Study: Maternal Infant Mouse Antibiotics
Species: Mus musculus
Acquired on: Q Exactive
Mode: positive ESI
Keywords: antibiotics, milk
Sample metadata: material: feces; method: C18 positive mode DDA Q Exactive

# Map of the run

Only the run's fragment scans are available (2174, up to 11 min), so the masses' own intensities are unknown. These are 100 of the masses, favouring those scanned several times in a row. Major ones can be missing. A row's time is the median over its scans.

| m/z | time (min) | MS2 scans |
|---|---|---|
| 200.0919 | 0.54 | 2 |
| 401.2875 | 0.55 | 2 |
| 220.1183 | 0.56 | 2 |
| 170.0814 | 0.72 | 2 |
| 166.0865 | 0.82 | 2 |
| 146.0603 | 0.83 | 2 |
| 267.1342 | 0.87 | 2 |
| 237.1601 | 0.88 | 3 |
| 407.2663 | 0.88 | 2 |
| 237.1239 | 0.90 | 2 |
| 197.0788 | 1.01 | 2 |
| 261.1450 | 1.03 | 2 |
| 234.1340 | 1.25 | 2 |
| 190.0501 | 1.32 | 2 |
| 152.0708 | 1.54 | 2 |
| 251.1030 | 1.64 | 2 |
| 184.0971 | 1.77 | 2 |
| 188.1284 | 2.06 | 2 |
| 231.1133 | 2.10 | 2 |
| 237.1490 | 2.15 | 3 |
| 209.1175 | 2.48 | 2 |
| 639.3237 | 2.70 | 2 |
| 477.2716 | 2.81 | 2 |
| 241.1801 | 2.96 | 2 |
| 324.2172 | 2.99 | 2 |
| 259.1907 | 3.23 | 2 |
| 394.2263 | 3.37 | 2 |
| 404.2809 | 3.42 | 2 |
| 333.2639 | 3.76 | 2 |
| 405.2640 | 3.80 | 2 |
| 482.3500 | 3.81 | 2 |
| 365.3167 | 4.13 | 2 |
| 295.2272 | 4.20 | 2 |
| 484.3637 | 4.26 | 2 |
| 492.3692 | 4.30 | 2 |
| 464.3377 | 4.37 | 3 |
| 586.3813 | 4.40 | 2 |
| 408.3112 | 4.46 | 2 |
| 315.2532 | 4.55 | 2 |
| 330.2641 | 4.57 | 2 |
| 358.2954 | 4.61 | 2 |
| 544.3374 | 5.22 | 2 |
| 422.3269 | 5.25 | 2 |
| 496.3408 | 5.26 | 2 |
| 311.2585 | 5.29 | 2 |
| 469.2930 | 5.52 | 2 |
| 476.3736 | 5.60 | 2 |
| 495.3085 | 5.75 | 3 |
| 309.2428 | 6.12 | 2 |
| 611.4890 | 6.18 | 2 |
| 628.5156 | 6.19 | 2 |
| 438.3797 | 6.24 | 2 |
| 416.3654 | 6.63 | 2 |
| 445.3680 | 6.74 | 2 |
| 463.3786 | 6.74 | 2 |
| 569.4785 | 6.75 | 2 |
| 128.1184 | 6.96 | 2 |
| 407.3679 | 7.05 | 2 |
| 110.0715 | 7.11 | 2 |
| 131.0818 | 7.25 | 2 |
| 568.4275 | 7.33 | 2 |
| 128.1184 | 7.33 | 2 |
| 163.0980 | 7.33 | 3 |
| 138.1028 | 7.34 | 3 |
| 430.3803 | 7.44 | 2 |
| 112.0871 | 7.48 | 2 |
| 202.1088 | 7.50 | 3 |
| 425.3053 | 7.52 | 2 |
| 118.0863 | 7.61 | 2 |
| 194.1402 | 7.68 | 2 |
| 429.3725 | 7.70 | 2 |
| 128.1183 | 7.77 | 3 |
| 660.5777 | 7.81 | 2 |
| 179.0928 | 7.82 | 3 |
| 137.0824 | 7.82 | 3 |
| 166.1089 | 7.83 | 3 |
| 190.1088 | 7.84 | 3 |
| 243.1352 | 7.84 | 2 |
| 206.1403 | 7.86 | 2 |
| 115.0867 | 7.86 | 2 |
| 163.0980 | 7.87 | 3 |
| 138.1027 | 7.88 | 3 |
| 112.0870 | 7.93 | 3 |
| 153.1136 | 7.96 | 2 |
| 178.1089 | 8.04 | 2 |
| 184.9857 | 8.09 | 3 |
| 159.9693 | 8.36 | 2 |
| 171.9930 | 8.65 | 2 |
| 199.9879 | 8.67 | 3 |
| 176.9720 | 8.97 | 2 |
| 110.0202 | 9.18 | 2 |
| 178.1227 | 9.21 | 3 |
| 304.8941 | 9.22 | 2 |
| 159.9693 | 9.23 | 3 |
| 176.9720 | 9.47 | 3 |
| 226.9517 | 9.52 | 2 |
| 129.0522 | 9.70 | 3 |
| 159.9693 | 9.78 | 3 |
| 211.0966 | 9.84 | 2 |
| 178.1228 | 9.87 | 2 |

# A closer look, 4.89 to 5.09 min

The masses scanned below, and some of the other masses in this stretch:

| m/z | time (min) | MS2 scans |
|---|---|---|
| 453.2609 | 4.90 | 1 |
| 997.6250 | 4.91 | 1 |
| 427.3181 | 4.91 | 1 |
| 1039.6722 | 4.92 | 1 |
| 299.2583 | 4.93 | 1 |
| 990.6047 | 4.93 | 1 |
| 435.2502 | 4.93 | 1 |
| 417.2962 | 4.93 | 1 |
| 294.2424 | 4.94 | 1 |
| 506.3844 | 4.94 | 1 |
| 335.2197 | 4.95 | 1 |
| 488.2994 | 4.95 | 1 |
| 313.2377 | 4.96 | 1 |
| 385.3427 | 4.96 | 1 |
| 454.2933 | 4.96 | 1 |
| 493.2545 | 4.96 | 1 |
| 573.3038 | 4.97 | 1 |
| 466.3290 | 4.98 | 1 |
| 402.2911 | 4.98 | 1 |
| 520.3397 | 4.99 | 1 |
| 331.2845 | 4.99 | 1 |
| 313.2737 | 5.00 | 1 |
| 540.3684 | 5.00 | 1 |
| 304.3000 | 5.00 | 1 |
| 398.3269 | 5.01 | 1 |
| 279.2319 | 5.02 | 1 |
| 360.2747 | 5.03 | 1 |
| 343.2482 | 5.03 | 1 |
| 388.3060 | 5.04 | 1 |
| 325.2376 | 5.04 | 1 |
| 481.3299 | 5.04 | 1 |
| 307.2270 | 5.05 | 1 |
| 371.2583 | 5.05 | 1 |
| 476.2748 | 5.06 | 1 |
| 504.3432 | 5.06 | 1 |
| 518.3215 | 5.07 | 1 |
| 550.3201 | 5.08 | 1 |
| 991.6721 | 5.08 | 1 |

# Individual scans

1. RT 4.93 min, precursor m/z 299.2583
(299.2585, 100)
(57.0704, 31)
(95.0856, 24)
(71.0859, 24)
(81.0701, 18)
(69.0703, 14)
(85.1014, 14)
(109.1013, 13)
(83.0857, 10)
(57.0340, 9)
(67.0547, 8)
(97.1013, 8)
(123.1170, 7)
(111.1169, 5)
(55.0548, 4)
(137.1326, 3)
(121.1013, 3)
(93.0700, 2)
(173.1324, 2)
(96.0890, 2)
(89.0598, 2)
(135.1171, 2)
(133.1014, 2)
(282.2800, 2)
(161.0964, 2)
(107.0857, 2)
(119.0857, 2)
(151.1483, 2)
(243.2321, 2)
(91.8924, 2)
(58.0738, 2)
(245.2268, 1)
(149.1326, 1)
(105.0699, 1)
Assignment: Composition C18H35O3+; not identified further. Confidence 1.00. Likely class: Glycerolipids.
Peak formulas, by exact mass: 55.0548: C4H7+; 57.0340: C3H5O+; 57.0704: C4H9+; 67.0547: C5H7+; 69.0703: C5H9+; 71.0859: C5H11+; 81.0701: C6H9+; 83.0857: C6H11+; 85.1014: C6H13+; 93.0700: C7H9+; 95.0856: C7H11+; 97.1013: C7H13+; 105.0699: C8H9+; 107.0857: C8H11+; 109.1013: C8H13+; 111.1169: C8H15+; 119.0857: C9H11+; 123.1170: C9H15+; 137.1326: C10H17+; 149.1326: C11H17+; 151.1483: C11H19+; 243.2321: C15H31O2+ (loss of C3H4O); 245.2268: C18H29+ (loss of 3 H2O); 299.2585: C18H35O3+ precursor

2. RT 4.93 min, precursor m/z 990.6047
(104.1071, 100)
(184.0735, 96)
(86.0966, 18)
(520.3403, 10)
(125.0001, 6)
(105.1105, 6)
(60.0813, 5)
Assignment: Low-mass fragments fit 104.1071 C5H14NO+, 86.0966 C5H12N+, 60.0813 C3H10N+.

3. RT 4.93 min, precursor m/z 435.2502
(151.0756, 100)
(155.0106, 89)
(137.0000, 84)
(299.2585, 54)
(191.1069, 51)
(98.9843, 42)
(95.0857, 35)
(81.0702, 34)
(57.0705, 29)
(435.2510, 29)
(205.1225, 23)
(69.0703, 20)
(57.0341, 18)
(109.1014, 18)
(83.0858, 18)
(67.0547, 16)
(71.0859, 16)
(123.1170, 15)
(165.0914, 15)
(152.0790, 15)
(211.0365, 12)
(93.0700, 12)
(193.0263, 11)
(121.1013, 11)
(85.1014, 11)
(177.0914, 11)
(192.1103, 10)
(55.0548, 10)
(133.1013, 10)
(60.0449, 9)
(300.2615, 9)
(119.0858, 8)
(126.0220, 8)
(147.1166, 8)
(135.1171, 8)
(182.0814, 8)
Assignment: Tentatively the lipid LPG 15:0 (C21H43O9P, [M+H-2H2O]+). Confidence 0.60.
Peak formulas, by exact mass: 55.0548: C4H7+; 57.0341: C3H5O+; 57.0705: C4H9+; 67.0547: C5H7+; 69.0703: C5H9+; 71.0859: C5H11+; 81.0702: C6H9+; 83.0858: C6H11+; 85.1014: C6H13+; 93.0700: C7H9+; 95.0857: C7H11+; 98.9843: H4O4P+; 109.1014: C8H13+; 119.0858: C9H11+; 123.1170: C9H15+; 137.0000: C3H6O4P+; 147.1166: C11H15+; 151.0756: C9H11O2+; 155.0106: C3H8O5P+; 165.0914: C10H13O2+; 177.0914: C11H13O2+; 191.1069: C12H15O2+; 193.0263: C6H10O5P+; 205.1225: C13H17O2+; 211.0365: C6H12O6P+; 299.2585: C18H35O3+; 435.2510: C21H40O7P+ precursor

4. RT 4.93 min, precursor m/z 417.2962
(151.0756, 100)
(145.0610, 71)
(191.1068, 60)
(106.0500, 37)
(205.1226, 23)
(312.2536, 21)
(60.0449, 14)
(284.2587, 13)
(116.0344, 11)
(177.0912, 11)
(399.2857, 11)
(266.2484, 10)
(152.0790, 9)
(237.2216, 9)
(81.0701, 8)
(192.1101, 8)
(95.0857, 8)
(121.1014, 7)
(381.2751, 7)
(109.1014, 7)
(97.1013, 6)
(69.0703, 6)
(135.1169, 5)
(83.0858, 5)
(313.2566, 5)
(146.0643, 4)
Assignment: C21H41N2O6+; most likely C21H40N2O6 as [M+H]+. No structure assigned. Confidence 0.99.
Possible structures for C21H40N2O6 [M+H]+ (probability): 0.13 CCCCCCCCCCCCCC(O)CC(=O)NCC(=O)NC(CO)C(=O)O (in silico); 0.06 CC(C)CCCCCCCCCCC(O)CC(=O)NCC(=O)NC(CO)C(=O)O (in silico); 0.81 not listed
Peak formulas, by exact mass: 60.0449: C2H6NO+; 69.0703: C5H9+; 81.0701: C6H9+; 83.0858: C6H11+; 95.0857: C7H11+; 97.1013: C7H13+; 106.0500: C3H8NO3+; 109.1014: C8H13+; 116.0344: C4H6NO3+; 145.0610: C5H9N2O3+; 151.0756: C9H11O2+; 177.0912: C11H13O2+; 191.1068: C12H15O2+; 205.1226: C13H17O2+; 237.2216: C16H29O+; 266.2484: C17H32NO+; 284.2587: C17H34NO2+; 312.2536: C18H34NO3+; 381.2751: C21H37N2O4+ (loss of 2 H2O); 399.2857: C21H39N2O5+ (loss of H2O)

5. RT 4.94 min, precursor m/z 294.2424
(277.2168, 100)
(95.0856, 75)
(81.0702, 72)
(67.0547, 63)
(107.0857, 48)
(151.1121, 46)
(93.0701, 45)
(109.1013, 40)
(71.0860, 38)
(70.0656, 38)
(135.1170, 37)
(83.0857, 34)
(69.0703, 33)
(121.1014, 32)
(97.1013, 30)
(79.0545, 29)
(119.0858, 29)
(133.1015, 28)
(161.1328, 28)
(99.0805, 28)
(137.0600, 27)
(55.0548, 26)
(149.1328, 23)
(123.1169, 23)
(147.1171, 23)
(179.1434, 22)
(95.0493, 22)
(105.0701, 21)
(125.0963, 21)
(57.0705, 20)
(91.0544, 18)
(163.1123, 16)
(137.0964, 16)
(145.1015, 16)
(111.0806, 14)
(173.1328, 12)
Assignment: Tentatively the lipid FA 18:3;O amide (C18H31NO2, [M+H]+). Confidence 0.80.
Peak formulas, by exact mass: 55.0548: C4H7+; 57.0705: C4H9+; 67.0547: C5H7+; 69.0703: C5H9+; 70.0656: C4H8N+; 71.0860: C5H11+; 79.0545: C6H7+; 81.0702: C6H9+; 83.0857: C6H11+; 91.0544: C7H7+; 93.0701: C7H9+; 95.0493: C6H7O+; 95.0856: C7H11+; 97.1013: C7H13+; 99.0805: C6H11O+; 105.0701: C8H9+; 107.0857: C8H11+; 109.1013: C8H13+; 111.0806: C7H11O+; 119.0858: C9H11+; 123.1169: C9H15+; 125.0963: C8H13O+; 137.0600: C8H9O2+; 137.0964: C9H13O+; 145.1015: C11H13+; 147.1171: C11H15+; 149.1328: C11H17+; 151.1121: C10H15O+; 161.1328: C12H17+; 163.1123: C11H15O+; 179.1434: C12H19O+; 277.2168: C18H29O2+ (loss of NH3)

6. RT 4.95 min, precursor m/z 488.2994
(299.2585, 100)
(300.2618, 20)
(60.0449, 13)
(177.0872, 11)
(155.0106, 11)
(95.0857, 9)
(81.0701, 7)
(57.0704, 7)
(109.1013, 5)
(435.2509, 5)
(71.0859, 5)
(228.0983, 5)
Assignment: Comes out with scan 3, and together they fit one molecule, C21H43O9P, as [M+H-2H2O]+ there and [M+NH4]+ here. Probably LPG 15:0, C21H43O9P, as [M+NH4]+. Confidence 0.74.
Peak formulas, by exact mass: 57.0704: C4H9+; 71.0859: C5H11+; 81.0701: C6H9+; 95.0857: C7H11+; 109.1013: C8H13+; 155.0106: C3H8O5P+; 299.2585: C18H35O3+; 435.2509: C21H40O7P+ (loss of 2 H2O + NH3)

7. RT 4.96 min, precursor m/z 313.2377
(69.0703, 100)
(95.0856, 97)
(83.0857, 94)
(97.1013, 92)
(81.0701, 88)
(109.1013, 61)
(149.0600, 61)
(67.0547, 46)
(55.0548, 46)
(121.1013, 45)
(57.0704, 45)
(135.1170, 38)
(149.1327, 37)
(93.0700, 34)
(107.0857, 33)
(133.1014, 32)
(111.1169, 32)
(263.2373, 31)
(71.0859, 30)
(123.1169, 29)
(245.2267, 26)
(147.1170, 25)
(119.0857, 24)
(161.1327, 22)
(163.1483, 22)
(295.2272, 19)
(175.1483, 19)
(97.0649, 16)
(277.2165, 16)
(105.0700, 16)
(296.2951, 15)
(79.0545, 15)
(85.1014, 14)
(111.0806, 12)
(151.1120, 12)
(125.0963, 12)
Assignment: Composition C18H33O4+; not identified further. Confidence 1.00.
Possible structures for C18H32O4 [M+H]+ (probability): 0.26 dimethyl hexadec-2-enedioate, COC(=O)C=CCCCCCCCCCCCCC(=O)OC; 0.74 not listed
Peak formulas, by exact mass: 55.0548: C4H7+; 57.0704: C4H9+; 67.0547: C5H7+; 69.0703: C5H9+; 71.0859: C5H11+; 79.0545: C6H7+; 81.0701: C6H9+; 83.0857: C6H11+; 85.1014: C6H13+; 93.0700: C7H9+; 95.0856: C7H11+; 97.0649: C6H9O+; 97.1013: C7H13+; 105.0700: C8H9+; 107.0857: C8H11+; 109.1013: C8H13+; 111.0806: C7H11O+; 111.1169: C8H15+; 119.0857: C9H11+; 123.1169: C9H15+; 125.0963: C8H13O+; 147.1170: C11H15+; 149.0600: C9H9O2+; 149.1327: C11H17+; 151.1120: C10H15O+; 161.1327: C12H17+; 163.1483: C12H19+; 277.2165: C18H29O2+ (loss of 2 H2O); 295.2272: C18H31O3+ (loss of H2O)

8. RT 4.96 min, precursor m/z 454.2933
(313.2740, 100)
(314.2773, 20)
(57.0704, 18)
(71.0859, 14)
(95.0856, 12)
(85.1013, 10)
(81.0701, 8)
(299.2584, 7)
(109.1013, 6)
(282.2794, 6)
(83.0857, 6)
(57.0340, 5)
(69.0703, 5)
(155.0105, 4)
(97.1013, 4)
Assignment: Level 3: LPE 16:0 | C21H44NO7P | [M+H]+.
Peak formulas, by exact mass: 57.0340: C3H5O+; 57.0704: C4H9+; 69.0703: C5H9+; 71.0859: C5H11+; 81.0701: C6H9+; 83.0857: C6H11+; 85.1013: C6H13+; 95.0856: C7H11+; 97.1013: C7H13+; 109.1013: C8H13+; 155.0105: C3H8O5P+; 282.2794: C18H36NO+; 299.2584: C18H35O3+; 313.2740: C19H37O3+

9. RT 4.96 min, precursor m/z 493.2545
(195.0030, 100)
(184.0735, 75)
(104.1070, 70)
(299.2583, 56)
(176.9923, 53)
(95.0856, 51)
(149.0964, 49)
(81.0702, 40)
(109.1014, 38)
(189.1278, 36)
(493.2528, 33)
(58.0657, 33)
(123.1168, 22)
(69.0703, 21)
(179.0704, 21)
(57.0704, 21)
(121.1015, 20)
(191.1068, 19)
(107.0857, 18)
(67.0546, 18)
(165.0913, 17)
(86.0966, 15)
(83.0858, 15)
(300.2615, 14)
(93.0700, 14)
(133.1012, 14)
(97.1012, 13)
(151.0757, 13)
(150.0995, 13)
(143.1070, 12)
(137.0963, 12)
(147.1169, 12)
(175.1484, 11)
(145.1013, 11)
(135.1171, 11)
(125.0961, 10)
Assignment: Appears at about the same time as scan 6, and the two masses fit one molecule, C21H43O9P, as [M+NH4]+ there and [M+Na]+ here. Going by this scan only: Low-mass fragments fit 165.0913 C10H13O2+, 151.0757 C9H11O2+, 149.0964 C10H13O+, 147.1169 C11H15+, 145.1013 C11H13+, 143.1070 C8H15O2+, 137.0963 C9H13O+, 125.0961 C8H13O+, 123.1168 C9H15+, 109.1014 C8H13+, 107.0857 C8H11+, 104.1070 C5H14NO+, 97.1012 C7H13+, 95.0856 C7H11+, 93.0700 C7H9+, 86.0966 C5H12N+, 83.0858 C6H11+, 81.0702 C6H9+, 69.0703 C5H9+, 67.0546 C5H7+, 58.0657 C3H8N+, 57.0704 C4H9+.

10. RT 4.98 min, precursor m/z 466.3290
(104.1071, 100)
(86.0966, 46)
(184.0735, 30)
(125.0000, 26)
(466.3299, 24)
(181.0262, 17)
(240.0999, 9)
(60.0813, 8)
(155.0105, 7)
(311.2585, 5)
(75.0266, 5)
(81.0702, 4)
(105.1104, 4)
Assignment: [M+H]+ of LPC O-15:1, C23H48NO6P. Confidence 0.96.
Peak formulas, by exact mass: 60.0813: C3H10N+; 81.0702: C6H9+; 86.0966: C5H12N+; 104.1071: C5H14NO+; 125.0000: C2H6O4P+; 155.0105: C3H8O5P+; 181.0262: C5H10O5P+; 184.0735: C5H15NO4P+; 240.0999: C8H19NO5P+; 311.2585: C19H35O3+; 466.3299: C23H49NO6P+ precursor

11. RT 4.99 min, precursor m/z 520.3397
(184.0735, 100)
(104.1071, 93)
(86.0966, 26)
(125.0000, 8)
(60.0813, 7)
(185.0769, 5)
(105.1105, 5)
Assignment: Composition C26H51NO7P+; not identified further. Confidence 1.00. Likely class: Glycerophospholipids.
Peak formulas, by exact mass: 60.0813: C3H10N+; 86.0966: C5H12N+; 104.1071: C5H14NO+; 125.0000: C2H6O4P+; 184.0735: C5H15NO4P+

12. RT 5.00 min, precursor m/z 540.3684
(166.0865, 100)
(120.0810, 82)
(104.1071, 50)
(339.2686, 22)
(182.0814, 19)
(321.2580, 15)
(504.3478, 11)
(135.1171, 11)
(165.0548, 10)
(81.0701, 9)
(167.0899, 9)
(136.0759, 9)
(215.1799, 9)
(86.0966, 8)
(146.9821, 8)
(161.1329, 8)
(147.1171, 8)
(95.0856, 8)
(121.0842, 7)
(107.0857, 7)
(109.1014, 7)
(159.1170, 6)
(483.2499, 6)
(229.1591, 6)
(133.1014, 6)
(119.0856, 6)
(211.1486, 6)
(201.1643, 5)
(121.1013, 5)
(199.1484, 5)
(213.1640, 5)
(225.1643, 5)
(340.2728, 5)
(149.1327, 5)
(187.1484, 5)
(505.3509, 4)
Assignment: Putatively Phenylalanine conjugated chenodeoxycholic acid (C33H49NO5, [M+H]+): CC(CCC(=O)NC(Cc1ccccc1)C(=O)O)C1CCC2C3C(O)CC4CC(O)CCC4(C)C3CCC12C Alternative with the same formula: Phe-DCA (CC(CCC(=O)NC(Cc1ccccc1)C(=O)O)C1CCC2C3CCC4CC(O)CCC4(C)C3CC(O)C12C).
Peak formulas, by exact mass: 81.0701: C6H9+; 95.0856: C7H11+; 104.1071: C5H14NO+; 107.0857: C8H11+; 109.1014: C8H13+; 119.0856: C9H11+; 120.0810: C8H10N+; 136.0759: C8H10NO+; 147.1171: C11H15+; 149.1327: C11H17+; 159.1170: C12H15+; 161.1329: C12H17+; 165.0548: C9H9O3+; 166.0865: C9H12NO2+; 182.0814: C9H12NO3+; 187.1484: C14H19+; 199.1484: C15H19+; 201.1643: C15H21+; 211.1486: C16H19+; 213.1640: C16H21+; 215.1799: C16H23+; 225.1643: C17H21+; 229.1591: C16H21O+; 321.2580: C24H33+; 339.2686: C24H35O+; 504.3478: C33H46NO3+ (loss of 2 H2O)

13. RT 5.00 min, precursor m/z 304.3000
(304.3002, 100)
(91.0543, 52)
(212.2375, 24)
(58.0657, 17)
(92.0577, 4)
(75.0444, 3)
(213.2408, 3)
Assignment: [M]+ of C21H38N: Benzododecinium, CCCCCCCCCCCC[N+](C)(C)Cc1ccccc1, or an isomer much like it. Confidence 0.95. Likely class: Benzene and substituted derivatives.
Peak formulas, by exact mass: 58.0657: C3H8N+; 91.0543: C7H7+; 212.2375: C14H30N+ (loss of C7H8); 304.3002: C21H38N+ precursor

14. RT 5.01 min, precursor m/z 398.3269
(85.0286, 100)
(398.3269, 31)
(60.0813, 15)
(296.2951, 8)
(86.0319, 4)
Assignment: Lipid: CAR 16:1 (C23H43NO4, [M+H]+).
Peak formulas, by exact mass: 60.0813: C3H10N+; 85.0286: C4H5O2+; 296.2951: C19H38NO+; 398.3269: C23H44NO4+ precursor

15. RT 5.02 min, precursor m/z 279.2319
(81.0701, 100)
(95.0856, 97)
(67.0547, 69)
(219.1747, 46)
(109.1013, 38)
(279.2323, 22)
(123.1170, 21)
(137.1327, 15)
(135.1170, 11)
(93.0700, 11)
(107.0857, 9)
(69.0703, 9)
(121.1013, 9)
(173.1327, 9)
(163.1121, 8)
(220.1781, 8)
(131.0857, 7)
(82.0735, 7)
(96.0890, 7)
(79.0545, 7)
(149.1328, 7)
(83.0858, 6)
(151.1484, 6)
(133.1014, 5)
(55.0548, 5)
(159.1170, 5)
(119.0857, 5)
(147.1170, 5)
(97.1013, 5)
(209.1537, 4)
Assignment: Composition C18H31O2+; not identified further. Confidence 1.00. Likely class: Fatty Acyls.
Peak formulas, by exact mass: 55.0548: C4H7+; 67.0547: C5H7+; 69.0703: C5H9+; 79.0545: C6H7+; 81.0701: C6H9+; 83.0858: C6H11+; 93.0700: C7H9+; 95.0856: C7H11+; 97.1013: C7H13+; 107.0857: C8H11+; 109.1013: C8H13+; 119.0857: C9H11+; 123.1170: C9H15+; 131.0857: C10H11+; 137.1327: C10H17+; 147.1170: C11H15+; 149.1328: C11H17+; 151.1484: C11H19+; 163.1121: C11H15O+; 209.1537: C13H21O2+ (loss of C5H10); 219.1747: C15H23O+ (loss of C3H8O); 279.2323: C18H31O2+ precursor

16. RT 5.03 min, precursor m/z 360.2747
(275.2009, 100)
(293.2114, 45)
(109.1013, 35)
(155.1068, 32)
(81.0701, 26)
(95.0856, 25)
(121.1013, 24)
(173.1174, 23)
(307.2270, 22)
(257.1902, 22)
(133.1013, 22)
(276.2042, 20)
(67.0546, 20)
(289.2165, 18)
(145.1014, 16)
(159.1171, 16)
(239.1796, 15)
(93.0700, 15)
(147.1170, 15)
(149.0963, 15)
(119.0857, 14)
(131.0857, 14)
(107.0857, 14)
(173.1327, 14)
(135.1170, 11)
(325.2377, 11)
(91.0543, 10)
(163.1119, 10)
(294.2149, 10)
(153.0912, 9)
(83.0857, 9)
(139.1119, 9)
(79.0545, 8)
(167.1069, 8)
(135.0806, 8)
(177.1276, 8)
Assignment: Tentatively the lipid FA 18:2;O3 methyl ester (C19H34O5, [M+NH4]+). Confidence 0.51.
Peak formulas, by exact mass: 67.0546: C5H7+; 79.0545: C6H7+; 81.0701: C6H9+; 83.0857: C6H11+; 91.0543: C7H7+; 93.0700: C7H9+; 95.0856: C7H11+; 107.0857: C8H11+; 109.1013: C8H13+; 119.0857: C9H11+; 131.0857: C10H11+; 135.0806: C9H11O+; 139.1119: C9H15O+; 145.1014: C11H13+; 147.1170: C11H15+; 149.0963: C10H13O+; 153.0912: C9H13O2+; 155.1068: C9H15O2+; 159.1171: C12H15+; 163.1119: C11H15O+; 167.1069: C10H15O2+; 173.1174: C9H17O3+; 173.1327: C13H17+; 177.1276: C12H17O+; 257.1902: C18H25O+; 275.2009: C18H27O2+; 289.2165: C19H29O2+; 293.2114: C18H29O3+; 307.2270: C19H31O3+ (loss of 2 H2O + NH3); 325.2377: C19H33O4+ (loss of H2O + NH3)

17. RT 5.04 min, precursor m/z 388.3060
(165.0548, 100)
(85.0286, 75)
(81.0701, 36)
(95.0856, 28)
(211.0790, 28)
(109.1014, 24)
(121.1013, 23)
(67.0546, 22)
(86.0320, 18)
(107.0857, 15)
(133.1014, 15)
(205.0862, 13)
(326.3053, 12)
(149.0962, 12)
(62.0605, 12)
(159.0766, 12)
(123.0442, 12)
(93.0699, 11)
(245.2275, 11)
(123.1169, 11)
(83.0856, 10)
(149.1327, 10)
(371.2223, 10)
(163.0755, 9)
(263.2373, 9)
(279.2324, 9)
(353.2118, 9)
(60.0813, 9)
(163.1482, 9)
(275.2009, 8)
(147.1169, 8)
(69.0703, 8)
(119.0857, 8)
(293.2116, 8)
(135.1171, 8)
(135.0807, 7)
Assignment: Level 3: CAR 14:0;O | C21H41NO5 | [M+H]+.
Peak formulas, by exact mass: 60.0813: C3H10N+; 62.0605: C2H8NO+; 67.0546: C5H7+; 69.0703: C5H9+; 81.0701: C6H9+; 83.0856: C6H11+; 85.0286: C4H5O2+; 93.0699: C7H9+; 95.0856: C7H11+; 107.0857: C8H11+; 109.1014: C8H13+; 119.0857: C9H11+; 123.0442: C7H7O2+; 123.1169: C9H15+; 135.0807: C9H11O+; 147.1169: C11H15+; 149.0962: C10H13O+; 149.1327: C11H17+; 163.0755: C10H11O2+; 163.1482: C12H19+; 165.0548: C9H9O3+; 245.2275: C18H29+; 263.2373: C18H31O+; 275.2009: C18H27O2+; 279.2324: C18H31O2+; 293.2116: C18H29O3+; 326.3053: C20H40NO2+ (loss of CH2O3)

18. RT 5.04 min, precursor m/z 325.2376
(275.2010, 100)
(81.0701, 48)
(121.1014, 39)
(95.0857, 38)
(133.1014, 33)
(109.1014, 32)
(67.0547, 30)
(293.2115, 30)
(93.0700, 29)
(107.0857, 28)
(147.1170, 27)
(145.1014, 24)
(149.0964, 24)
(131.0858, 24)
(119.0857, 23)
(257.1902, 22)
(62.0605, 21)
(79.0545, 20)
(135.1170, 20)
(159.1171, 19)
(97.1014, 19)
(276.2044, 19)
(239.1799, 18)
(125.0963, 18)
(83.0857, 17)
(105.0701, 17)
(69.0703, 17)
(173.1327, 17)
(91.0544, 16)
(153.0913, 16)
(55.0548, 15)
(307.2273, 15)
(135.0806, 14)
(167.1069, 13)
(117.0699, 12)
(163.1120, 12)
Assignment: Comes out with scan 16, and the two masses fit one molecule, C19H34O5, as [M+NH4]+ there and [M+H-H2O]+ here. So this ion is probably C19H33O4+.
Peak formulas, by exact mass: 55.0548: C4H7+; 67.0547: C5H7+; 69.0703: C5H9+; 79.0545: C6H7+; 81.0701: C6H9+; 83.0857: C6H11+; 91.0544: C7H7+; 93.0700: C7H9+; 95.0857: C7H11+; 97.1014: C7H13+; 105.0701: C8H9+; 107.0857: C8H11+; 109.1014: C8H13+; 117.0699: C9H9+; 119.0857: C9H11+; 125.0963: C8H13O+; 131.0858: C10H11+; 135.0806: C9H11O+; 145.1014: C11H13+; 147.1170: C11H15+; 149.0964: C10H13O+; 153.0913: C9H13O2+; 159.1171: C12H15+; 163.1120: C11H15O+; 167.1069: C10H15O2+; 173.1327: C13H17+; 239.1799: C18H23+; 257.1902: C18H25O+; 275.2010: C18H27O2+; 293.2115: C18H29O3+ (loss of CH4O); 307.2273: C19H31O3+ (loss of H2O)

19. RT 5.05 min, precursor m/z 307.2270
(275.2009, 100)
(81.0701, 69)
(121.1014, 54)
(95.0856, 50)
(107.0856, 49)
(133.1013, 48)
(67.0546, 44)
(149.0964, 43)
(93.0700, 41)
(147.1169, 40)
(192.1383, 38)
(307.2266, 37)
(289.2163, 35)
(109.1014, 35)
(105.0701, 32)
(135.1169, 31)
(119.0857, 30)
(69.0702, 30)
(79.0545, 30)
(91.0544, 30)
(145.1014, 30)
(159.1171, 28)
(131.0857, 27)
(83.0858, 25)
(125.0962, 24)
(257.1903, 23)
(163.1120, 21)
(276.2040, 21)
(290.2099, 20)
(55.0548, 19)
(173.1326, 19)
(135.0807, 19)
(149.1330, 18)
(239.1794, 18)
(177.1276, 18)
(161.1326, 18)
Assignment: Elutes with scan 16, and the two masses fit one molecule, C19H34O5, as [M+NH4]+ there and [M+H-2H2O]+ here. That would make the ion C19H31O3+.
Peak formulas, by exact mass: 55.0548: C4H7+; 67.0546: C5H7+; 69.0702: C5H9+; 79.0545: C6H7+; 81.0701: C6H9+; 83.0858: C6H11+; 91.0544: C7H7+; 93.0700: C7H9+; 95.0856: C7H11+; 105.0701: C8H9+; 107.0856: C8H11+; 109.1014: C8H13+; 119.0857: C9H11+; 125.0962: C8H13O+; 131.0857: C10H11+; 135.0807: C9H11O+; 145.1014: C11H13+; 147.1169: C11H15+; 149.0964: C10H13O+; 149.1330: C11H17+; 159.1171: C12H15+; 161.1326: C12H17+; 163.1120: C11H15O+; 173.1326: C13H17+; 177.1276: C12H17O+; 239.1794: C18H23+; 257.1903: C18H25O+; 275.2009: C18H27O2+ (loss of CH4O); 289.2163: C19H29O2+ (loss of H2O); 307.2266: C19H31O3+ precursor

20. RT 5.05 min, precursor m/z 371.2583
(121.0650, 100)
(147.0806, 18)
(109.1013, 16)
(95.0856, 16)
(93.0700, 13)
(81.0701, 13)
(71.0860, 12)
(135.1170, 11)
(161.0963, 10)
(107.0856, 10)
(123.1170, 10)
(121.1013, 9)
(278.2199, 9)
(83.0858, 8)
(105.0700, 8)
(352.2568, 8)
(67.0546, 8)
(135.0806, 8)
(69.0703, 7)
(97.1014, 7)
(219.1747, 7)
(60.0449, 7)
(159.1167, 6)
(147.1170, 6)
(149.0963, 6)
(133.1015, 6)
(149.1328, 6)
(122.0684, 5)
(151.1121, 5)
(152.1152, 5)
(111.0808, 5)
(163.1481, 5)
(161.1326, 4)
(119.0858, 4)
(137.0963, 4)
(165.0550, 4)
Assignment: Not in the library, but it fragments like Methandrostenolone (CC12C=CC(=O)C=C1CCC1C2CCC2(C)C1CCC2(C)O) offset by +70.0419 = +C4H6O. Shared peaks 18, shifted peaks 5. Likely C24H34O3, observed as [M+H]+. The link is tentative.
Peak formulas, by exact mass: 67.0546: C5H7+; 69.0703: C5H9+; 81.0701: C6H9+; 93.0700: C7H9+; 95.0856: C7H11+; 105.0700: C8H9+; 107.0856: C8H11+; 109.1013: C8H13+; 119.0858: C9H11+; 121.0650: C8H9O+; 123.1170: C9H15+; 135.0806: C9H11O+; 137.0963: C9H13O+; 147.0806: C10H11O+; 149.0963: C10H13O+; 149.1328: C11H17+; 151.1121: C10H15O+; 161.0963: C11H13O+; 161.1326: C12H17+; 163.1481: C12H19+; 219.1747: C15H23O+

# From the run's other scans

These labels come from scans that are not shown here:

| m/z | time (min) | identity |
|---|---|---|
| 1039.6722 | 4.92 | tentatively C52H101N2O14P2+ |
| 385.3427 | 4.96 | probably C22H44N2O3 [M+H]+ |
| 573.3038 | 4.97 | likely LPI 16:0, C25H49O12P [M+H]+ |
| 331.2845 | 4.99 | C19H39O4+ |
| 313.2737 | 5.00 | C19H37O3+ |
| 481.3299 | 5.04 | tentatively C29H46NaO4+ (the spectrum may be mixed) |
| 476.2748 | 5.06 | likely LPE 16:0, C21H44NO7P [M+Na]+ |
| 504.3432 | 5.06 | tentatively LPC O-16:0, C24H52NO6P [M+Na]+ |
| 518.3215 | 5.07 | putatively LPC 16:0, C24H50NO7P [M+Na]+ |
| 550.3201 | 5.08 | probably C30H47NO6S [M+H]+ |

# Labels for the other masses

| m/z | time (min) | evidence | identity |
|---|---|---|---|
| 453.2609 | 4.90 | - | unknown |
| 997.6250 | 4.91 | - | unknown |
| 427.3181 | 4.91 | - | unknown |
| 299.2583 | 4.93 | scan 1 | C18H35O3+ |
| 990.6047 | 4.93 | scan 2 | unknown |
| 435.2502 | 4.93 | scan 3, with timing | probably [M+H-2H2O]+ of the molecule that gives 488.2994 (likely LPG 15:0) |
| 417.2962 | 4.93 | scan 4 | probably C21H40N2O6 [M+H]+ |
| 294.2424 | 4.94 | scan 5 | tentatively FA 18:3;O amide, C18H31NO2 [M+H]+ |
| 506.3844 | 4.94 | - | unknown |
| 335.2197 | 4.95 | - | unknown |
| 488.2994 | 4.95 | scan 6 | likely LPG 15:0, C21H43O9P [M+NH4]+ |
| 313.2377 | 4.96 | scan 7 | C18H33O4+ |
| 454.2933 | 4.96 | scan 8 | LPE 16:0, C21H44NO7P [M+H]+ |
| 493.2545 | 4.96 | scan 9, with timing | probably [M+Na]+ of the molecule that gives 488.2994 (likely LPG 15:0) |
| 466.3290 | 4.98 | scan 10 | LPC O-15:1, C23H48NO6P [M+H]+ |
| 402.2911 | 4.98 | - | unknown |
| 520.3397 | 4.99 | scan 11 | C26H51NO7P+ |
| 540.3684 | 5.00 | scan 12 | putatively Phenylalanine conjugated chenodeoxycholic acid or an isomer, C33H49NO5 [M+H]+ |
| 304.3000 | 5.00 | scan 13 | Benzododecinium or an isomer, C21H38N [M]+, usually a lab contaminant |
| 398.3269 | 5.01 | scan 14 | CAR 16:1, C23H43NO4 [M+H]+ |
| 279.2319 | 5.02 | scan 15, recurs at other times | C18H31O2+ (perhaps background, or a peak's tail) |
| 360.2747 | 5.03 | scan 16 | tentatively FA 18:2;O3 methyl ester, C19H34O5 [M+NH4]+ |
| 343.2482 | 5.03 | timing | probably [M+H]+ of the molecule that gives 360.2747 (tentatively FA 18:2;O3 methyl ester) |
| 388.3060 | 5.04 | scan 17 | CAR 14:0;O, C21H41NO5 [M+H]+ |
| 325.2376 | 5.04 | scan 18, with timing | probably [M+H-H2O]+ of the molecule that gives 360.2747 (tentatively FA 18:2;O3 methyl ester) |
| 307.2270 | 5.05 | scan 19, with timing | probably [M+H-2H2O]+ of the molecule that gives 360.2747 (tentatively FA 18:2;O3 methyl ester) |
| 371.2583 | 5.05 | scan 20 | probably C24H34O3 [M+H]+ |
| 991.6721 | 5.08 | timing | probably [2M+H]+ of the molecule that gives 518.3215 (putatively LPC 16:0) |

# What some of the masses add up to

- At 4.95 min, 3 masses probably come from one molecule, likely LPG 15:0 (C21H43O9P): 488.2994 [M+NH4]+, 493.2545 [M+Na]+ and 435.2502 [M+H-2H2O]+.
- At 5.03 min, 4 masses probably come from one molecule, tentatively FA 18:2;O3 methyl ester (C19H34O5): 360.2747 [M+NH4]+, 343.2482 [M+H]+, 325.2376 [M+H-H2O]+ and 307.2270 [M+H-2H2O]+.
- At 5.07 min, 2 masses probably come from one molecule, putatively LPC 16:0 (C24H50NO7P): 518.3215 [M+Na]+ and 991.6721 [2M+H]+.